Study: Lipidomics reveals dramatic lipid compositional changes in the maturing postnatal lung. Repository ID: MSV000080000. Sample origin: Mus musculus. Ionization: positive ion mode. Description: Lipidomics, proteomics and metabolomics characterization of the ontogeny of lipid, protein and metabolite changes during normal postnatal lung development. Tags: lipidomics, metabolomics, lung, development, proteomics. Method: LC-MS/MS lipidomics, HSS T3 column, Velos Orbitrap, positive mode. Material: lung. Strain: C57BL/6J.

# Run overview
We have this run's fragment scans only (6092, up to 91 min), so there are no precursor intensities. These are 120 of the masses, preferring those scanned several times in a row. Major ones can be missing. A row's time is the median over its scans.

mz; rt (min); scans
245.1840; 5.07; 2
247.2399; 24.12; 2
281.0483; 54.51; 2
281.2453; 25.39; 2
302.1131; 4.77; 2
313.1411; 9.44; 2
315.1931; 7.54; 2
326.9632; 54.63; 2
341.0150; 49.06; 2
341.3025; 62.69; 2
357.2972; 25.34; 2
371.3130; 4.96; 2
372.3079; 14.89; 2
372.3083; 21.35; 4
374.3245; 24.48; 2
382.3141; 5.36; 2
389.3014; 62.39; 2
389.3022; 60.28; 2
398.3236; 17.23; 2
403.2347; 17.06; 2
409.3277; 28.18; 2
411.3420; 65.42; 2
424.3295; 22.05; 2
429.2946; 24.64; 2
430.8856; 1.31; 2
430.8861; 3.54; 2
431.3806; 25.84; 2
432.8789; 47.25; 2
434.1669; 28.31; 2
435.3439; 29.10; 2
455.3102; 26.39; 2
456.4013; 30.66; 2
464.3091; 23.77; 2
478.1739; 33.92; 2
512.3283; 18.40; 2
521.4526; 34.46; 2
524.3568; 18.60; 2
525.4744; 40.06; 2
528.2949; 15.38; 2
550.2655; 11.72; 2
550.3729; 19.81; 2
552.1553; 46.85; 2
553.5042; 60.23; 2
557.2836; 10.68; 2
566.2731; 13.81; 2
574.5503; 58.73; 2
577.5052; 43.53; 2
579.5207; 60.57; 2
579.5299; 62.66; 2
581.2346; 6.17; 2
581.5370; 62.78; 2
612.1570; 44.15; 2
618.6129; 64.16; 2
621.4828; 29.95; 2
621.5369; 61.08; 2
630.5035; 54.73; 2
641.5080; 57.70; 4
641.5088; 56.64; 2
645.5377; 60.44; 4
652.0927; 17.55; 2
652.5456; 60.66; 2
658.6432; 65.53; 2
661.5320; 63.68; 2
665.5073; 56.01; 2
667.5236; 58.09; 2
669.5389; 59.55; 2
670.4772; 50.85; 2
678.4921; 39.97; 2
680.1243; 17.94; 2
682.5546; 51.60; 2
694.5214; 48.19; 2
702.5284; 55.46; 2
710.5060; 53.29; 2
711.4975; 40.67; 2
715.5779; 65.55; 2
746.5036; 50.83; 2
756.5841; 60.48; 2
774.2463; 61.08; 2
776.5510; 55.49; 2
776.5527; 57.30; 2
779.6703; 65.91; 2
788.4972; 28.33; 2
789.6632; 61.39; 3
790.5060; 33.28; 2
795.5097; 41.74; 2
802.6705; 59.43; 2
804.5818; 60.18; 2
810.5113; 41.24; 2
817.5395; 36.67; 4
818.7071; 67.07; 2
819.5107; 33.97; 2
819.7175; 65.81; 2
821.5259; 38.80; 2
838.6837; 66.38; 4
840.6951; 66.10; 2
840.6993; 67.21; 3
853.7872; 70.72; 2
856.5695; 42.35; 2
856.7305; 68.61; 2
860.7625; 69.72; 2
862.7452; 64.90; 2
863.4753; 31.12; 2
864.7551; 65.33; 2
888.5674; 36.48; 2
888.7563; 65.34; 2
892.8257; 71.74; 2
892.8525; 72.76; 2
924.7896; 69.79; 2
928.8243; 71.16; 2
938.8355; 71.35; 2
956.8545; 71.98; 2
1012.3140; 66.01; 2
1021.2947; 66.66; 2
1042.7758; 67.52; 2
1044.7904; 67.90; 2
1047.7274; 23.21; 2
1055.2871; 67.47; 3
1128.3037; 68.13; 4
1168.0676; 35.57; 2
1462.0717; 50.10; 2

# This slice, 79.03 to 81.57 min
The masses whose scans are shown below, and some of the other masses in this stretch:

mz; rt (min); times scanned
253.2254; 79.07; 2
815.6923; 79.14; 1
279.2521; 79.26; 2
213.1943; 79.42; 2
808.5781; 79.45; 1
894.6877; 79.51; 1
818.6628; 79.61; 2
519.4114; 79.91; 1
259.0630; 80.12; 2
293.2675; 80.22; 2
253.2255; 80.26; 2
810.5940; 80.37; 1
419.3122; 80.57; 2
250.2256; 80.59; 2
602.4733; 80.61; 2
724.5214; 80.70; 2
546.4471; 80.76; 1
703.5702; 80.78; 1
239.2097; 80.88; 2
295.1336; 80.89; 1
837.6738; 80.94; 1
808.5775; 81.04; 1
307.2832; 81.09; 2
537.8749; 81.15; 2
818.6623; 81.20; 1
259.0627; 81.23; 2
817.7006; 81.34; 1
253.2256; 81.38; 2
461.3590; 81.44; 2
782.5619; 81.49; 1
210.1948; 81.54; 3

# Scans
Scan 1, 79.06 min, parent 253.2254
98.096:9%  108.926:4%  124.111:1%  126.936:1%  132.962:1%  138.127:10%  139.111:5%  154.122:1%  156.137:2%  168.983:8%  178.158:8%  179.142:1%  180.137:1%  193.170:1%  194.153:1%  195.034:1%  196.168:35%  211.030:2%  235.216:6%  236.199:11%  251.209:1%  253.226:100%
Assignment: Composition C15H29N2O+; not identified further.
Fragment ions: 253.226: C15H29N2O+ precursor; 236.199: C15H26NO+ (loss of NH3); 235.216: C15H27N2+ (loss of H2O); 196.168: C12H22NO+ (loss of C3H7N); 178.158: C12H20N+ (loss of C3H9NO); 156.137: C9H18NO+ (loss of C6H11N); 139.111: C9H15O+ (loss of C6H14N2); 138.127: C9H16N+ (loss of C6H13NO); 98.096: C6H12N+ (loss of C9H17NO)

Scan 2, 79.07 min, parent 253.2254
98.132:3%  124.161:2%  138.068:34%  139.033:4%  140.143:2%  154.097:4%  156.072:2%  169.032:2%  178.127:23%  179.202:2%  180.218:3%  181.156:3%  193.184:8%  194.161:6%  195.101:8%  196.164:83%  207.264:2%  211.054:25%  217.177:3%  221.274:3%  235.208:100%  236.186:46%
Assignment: Composition C15H29N2O+; not identified further. A better scan would help confirm this. Much of the strong signal is not assigned to this ion.

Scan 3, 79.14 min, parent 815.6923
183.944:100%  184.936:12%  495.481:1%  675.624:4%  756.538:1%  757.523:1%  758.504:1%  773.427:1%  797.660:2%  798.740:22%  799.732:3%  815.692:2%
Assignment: Tentative composition C47H96N2O6P+. A better scan would help confirm this. Much of the strong signal is not assigned to this ion.

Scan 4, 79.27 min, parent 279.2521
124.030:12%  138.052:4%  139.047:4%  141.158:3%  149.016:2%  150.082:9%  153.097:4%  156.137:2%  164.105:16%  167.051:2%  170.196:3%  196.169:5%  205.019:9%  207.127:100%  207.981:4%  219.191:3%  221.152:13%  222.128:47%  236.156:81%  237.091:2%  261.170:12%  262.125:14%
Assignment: Tentative composition C16H31N4+. A better scan would help confirm this. Much of the strong signal is not assigned to this ion.

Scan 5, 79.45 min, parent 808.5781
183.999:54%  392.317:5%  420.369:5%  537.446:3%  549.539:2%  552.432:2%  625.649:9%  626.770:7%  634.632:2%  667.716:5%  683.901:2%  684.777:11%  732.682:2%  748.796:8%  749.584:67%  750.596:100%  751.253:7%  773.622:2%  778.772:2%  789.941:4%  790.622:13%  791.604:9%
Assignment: Tentative composition C46H83NO8P+.

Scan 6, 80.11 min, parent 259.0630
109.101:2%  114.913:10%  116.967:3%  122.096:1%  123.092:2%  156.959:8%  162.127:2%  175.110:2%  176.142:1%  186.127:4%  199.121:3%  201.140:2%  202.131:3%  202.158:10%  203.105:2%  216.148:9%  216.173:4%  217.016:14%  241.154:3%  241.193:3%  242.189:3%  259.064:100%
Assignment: Neutral losses: C3H6 to 217.016. By mass alone: 109.101 C8H13+.

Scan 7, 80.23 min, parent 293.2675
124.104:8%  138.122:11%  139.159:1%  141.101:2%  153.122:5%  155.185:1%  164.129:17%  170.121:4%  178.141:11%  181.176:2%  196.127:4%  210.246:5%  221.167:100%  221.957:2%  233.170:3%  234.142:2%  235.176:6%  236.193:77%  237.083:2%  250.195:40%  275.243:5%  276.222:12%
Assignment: Composition C17H33N4+; not identified further. A better scan would help confirm this. Much of the strong signal is not assigned to this ion.

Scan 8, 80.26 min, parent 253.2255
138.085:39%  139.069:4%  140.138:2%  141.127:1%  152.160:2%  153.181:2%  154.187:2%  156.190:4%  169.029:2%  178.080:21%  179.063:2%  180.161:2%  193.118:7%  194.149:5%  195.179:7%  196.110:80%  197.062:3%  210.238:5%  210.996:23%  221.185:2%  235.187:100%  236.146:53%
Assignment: Composition C15H29N2O+; not identified further. A better scan would help confirm this. Much of the strong signal is not assigned to this ion.

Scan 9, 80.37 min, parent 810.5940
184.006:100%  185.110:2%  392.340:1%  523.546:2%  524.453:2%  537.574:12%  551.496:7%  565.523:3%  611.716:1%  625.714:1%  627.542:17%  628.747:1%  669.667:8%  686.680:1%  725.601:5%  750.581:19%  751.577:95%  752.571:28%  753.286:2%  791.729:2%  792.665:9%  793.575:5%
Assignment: Tentative composition C46H85NO8P+. A better scan would help confirm this.

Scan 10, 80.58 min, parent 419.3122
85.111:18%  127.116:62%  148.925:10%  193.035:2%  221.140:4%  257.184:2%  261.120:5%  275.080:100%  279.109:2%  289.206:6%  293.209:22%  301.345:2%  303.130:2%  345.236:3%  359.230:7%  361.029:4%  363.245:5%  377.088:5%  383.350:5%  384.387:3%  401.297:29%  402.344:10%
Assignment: Tentative composition C26H43O4+. Much of the strong signal is not assigned to this ion.

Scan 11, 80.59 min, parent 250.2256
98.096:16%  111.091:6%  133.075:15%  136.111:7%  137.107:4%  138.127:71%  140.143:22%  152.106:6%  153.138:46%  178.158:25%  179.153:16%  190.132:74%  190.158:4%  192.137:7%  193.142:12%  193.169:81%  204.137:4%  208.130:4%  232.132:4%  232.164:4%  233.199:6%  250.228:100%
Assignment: By mass alone: 153.138 C9H17N2+, 140.143 C9H18N+, 138.127 C9H16N+, 137.107 C8H13N2+, 136.111 C9H14N+, 111.091 C6H11N2+, 98.096 C6H12N+.

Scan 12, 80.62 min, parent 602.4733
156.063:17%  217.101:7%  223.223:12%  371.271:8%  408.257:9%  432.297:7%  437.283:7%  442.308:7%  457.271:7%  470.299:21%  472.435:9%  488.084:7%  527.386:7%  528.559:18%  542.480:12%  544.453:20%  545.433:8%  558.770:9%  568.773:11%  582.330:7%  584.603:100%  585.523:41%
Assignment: Tentative composition C37H64NO5+. A better scan would help confirm this.

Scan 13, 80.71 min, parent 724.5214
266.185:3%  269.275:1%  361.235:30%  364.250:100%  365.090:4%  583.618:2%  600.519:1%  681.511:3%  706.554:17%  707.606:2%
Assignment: Tentative composition C41H75NO7P+.
Fragment ions: 361.235: C22H33O4+

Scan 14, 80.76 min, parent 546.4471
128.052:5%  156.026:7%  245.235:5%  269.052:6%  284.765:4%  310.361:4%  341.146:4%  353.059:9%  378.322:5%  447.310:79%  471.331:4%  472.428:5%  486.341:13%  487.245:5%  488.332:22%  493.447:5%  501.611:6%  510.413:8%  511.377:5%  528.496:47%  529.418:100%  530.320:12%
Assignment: Tentative composition C34H60NO4+. Much of the strong signal is not assigned to this ion.

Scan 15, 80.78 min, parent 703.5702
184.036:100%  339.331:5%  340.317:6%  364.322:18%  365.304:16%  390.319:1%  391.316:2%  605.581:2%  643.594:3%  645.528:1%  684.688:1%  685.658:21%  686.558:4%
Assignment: Ranked ion formulas (unconfirmed): C39H80N2O6P+, score 0.20.

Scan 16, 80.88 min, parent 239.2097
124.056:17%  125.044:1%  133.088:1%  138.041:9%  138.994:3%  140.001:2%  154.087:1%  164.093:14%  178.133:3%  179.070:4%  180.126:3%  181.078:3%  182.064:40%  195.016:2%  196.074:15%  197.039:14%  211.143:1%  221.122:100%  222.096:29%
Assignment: Composition C14H27N2O+; not identified further. A better scan would help confirm this. Much of the strong signal is not assigned to this ion.

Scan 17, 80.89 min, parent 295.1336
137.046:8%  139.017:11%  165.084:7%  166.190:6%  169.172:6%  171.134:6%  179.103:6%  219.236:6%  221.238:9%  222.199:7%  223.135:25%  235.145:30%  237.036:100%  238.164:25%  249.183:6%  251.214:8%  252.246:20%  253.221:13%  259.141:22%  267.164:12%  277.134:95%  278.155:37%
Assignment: Reads as siloxane background ion. A better scan would help confirm this.

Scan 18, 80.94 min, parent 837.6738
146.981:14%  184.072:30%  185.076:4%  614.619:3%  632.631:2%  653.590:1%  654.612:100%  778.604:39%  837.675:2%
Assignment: Likely the lipid SM 42:1;O2 (C47H95N2O6P, [M+Na]+).
Fragment ions: 837.675: C47H95N2NaO6P+ precursor; 778.604: C44H86NNaO6P+ (loss of C3H9N); 146.981: C2H5NaO4P+

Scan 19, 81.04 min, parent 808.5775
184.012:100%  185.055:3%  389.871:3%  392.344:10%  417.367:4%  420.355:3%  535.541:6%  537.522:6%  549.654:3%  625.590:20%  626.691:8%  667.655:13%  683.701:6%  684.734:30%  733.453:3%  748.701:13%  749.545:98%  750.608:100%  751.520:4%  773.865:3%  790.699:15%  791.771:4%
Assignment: Tentative composition C46H83NO8P+.
Fragment ions: 749.545: C44H78O7P+ (loss of C2H5NO); 625.590: C43H77O2+ (loss of C3H6NO6P); 537.522: C35H69O3+; 535.541: C36H71O2+

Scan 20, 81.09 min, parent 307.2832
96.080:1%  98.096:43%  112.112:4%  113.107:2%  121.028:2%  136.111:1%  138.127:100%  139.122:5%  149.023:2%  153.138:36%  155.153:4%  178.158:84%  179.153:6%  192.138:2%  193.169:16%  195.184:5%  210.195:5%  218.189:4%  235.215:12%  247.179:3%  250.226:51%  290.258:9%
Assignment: Likely formula C18H34N4 ([M+H]+, ion C18H35N4+).
Fragment ions: 290.258: C18H32N3+ (loss of NH3); 250.226: C15H28N3+ (loss of C3H7N); 235.215: C15H27N2+ (loss of C3H8N2); 218.189: C15H24N+ (loss of C3H11N3); 210.195: C12H24N3+ (loss of C6H11N); 195.184: C12H23N2+ (loss of C6H12N2); 193.169: C12H21N2+ (loss of C6H14N2); 179.153: C11H19N2+ (loss of C7H16N2); 178.158: C12H20N+ (loss of C6H15N3); 155.153: C9H19N2+ (loss of C9H16N2); 153.138: C9H17N2+ (loss of C9H18N2); 139.122: C8H15N2+ (loss of C10H20N2); 138.127: C9H16N+ (loss of C9H19N3); 98.096: C6H12N+
Candidates for C18H34N4 [M+H]+, with the chance of each: CC1(C)CC(=NN=C2CC(C)(C)NC(C)(C)C2)CC(C)(C)N1, p=0.22; CCC1CC(=NN=C2CC(C)(C)NC(C)(C)C2)CC(C)(C)N1, p=0.09; none of these, p=0.69

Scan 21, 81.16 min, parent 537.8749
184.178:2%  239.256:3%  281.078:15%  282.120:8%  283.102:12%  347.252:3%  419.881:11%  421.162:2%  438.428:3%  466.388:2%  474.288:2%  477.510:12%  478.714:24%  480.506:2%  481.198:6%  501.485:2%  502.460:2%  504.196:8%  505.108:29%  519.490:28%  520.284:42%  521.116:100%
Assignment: Reads as inorganic or metal-containing ion. A better scan would help confirm this.

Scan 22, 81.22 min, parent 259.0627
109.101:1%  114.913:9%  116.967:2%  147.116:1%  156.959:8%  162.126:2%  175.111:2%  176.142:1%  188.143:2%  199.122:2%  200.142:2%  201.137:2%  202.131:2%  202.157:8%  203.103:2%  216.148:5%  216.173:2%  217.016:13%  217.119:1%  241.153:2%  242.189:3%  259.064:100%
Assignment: Neutral losses: C3H6 to 217.016. By mass alone: 109.101 C8H13+.

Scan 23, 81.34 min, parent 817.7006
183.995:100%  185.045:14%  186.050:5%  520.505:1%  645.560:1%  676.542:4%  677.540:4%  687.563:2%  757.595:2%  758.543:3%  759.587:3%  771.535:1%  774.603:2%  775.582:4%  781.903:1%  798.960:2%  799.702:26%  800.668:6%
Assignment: Tentative composition C47H96N2O6P+. What was isolated is the M+2 isotope of that ion.

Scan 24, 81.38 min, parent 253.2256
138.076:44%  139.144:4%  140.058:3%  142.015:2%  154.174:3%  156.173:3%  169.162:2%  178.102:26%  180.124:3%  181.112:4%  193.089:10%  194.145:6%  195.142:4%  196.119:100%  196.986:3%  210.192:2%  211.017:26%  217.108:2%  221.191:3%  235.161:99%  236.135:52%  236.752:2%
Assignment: Composition C15H29N2O+; not identified further. A better scan would help confirm this. Much of the strong signal is not assigned to this ion.

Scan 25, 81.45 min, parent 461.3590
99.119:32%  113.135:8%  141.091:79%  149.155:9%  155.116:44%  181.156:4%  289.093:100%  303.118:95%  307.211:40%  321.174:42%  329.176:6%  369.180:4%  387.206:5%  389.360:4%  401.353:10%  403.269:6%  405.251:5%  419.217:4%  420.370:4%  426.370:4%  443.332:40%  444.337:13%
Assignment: Tentative composition C29H49O4+. A better scan would help confirm this. Much of the strong signal is not assigned to this ion.

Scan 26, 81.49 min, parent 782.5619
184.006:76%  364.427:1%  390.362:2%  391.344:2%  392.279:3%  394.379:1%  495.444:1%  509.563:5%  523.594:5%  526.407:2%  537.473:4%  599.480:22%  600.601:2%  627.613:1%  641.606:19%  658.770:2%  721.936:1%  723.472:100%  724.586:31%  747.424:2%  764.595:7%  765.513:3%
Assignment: Tentative composition C44H81NO8P+.

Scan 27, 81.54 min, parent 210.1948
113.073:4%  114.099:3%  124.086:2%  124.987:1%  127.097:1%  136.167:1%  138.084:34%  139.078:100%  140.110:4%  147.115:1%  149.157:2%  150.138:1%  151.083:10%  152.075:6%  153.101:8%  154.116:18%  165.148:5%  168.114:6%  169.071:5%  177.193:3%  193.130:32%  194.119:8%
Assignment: Composition C12H24N3+; not identified further. A better scan would help confirm this. Much of the strong signal is not assigned to this ion.

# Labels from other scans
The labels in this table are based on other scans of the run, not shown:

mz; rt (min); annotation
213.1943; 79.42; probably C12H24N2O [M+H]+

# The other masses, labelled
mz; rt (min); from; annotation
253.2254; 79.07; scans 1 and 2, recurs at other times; C15H29N2O+ (perhaps background, or a peak's tail)
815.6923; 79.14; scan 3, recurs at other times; tentatively C47H96N2O6P+ (the spectrum may be mixed) (perhaps background, or a peak's tail)
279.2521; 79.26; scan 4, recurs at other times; tentatively C16H31N4+ (the spectrum may be mixed) (perhaps background, or a peak's tail)
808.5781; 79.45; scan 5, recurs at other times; tentatively C46H83NO8P+ (perhaps background, or a peak's tail)
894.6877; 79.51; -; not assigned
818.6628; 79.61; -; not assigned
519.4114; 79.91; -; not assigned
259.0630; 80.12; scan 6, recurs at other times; not assigned (perhaps background, or a peak's tail)
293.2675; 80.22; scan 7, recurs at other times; probably C17H33N4+ (the spectrum may be mixed) (perhaps background, or a peak's tail)
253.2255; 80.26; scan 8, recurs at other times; probably C15H29N2O+ (the spectrum may be mixed) (perhaps background, or a peak's tail)
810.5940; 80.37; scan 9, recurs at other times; tentatively C46H85NO8P+ (perhaps background, or a peak's tail)
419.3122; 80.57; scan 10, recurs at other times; tentatively C26H43O4+ (the spectrum may be mixed) (perhaps background, or a peak's tail)
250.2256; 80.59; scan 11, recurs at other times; not assigned (perhaps background, or a peak's tail)
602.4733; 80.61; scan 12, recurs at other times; tentatively C37H64NO5+ (perhaps background, or a peak's tail)
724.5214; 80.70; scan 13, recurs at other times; tentatively C41H75NO7P+ (perhaps background, or a peak's tail)
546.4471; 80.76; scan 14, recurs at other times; tentatively C34H60NO4+ (the spectrum may be mixed) (perhaps background, or a peak's tail)
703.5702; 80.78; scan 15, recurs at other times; not assigned (perhaps background, or a peak's tail)
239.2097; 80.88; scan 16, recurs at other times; probably C14H27N2O+ (the spectrum may be mixed) (perhaps background, or a peak's tail)
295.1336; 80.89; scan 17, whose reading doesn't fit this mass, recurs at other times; not assigned (perhaps background, or a peak's tail)
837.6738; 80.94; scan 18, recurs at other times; likely SM 42:1;O2, C47H95N2O6P [M+Na]+ (perhaps background, or a peak's tail)
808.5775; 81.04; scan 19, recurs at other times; tentatively C46H83NO8P+ (perhaps background, or a peak's tail)
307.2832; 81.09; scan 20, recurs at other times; probably C18H34N4 [M+H]+ (perhaps background, or a peak's tail)
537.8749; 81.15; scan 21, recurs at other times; probably an inorganic or metal-containing ion (perhaps background, or a peak's tail)
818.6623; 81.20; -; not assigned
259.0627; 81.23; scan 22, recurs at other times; not assigned (perhaps background, or a peak's tail)
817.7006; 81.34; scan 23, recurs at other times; perhaps an isotope peak of C47H96N2O6P+ (perhaps background, or a peak's tail)
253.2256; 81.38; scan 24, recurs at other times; probably C15H29N2O+ (the spectrum may be mixed) (perhaps background, or a peak's tail)
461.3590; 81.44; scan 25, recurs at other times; tentatively C29H49O4+ (the spectrum may be mixed) (perhaps background, or a peak's tail)
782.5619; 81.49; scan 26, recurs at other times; tentatively C44H81NO8P+ (perhaps background, or a peak's tail)
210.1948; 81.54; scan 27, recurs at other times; probably C12H24N3+ (the spectrum may be mixed) (perhaps background, or a peak's tail)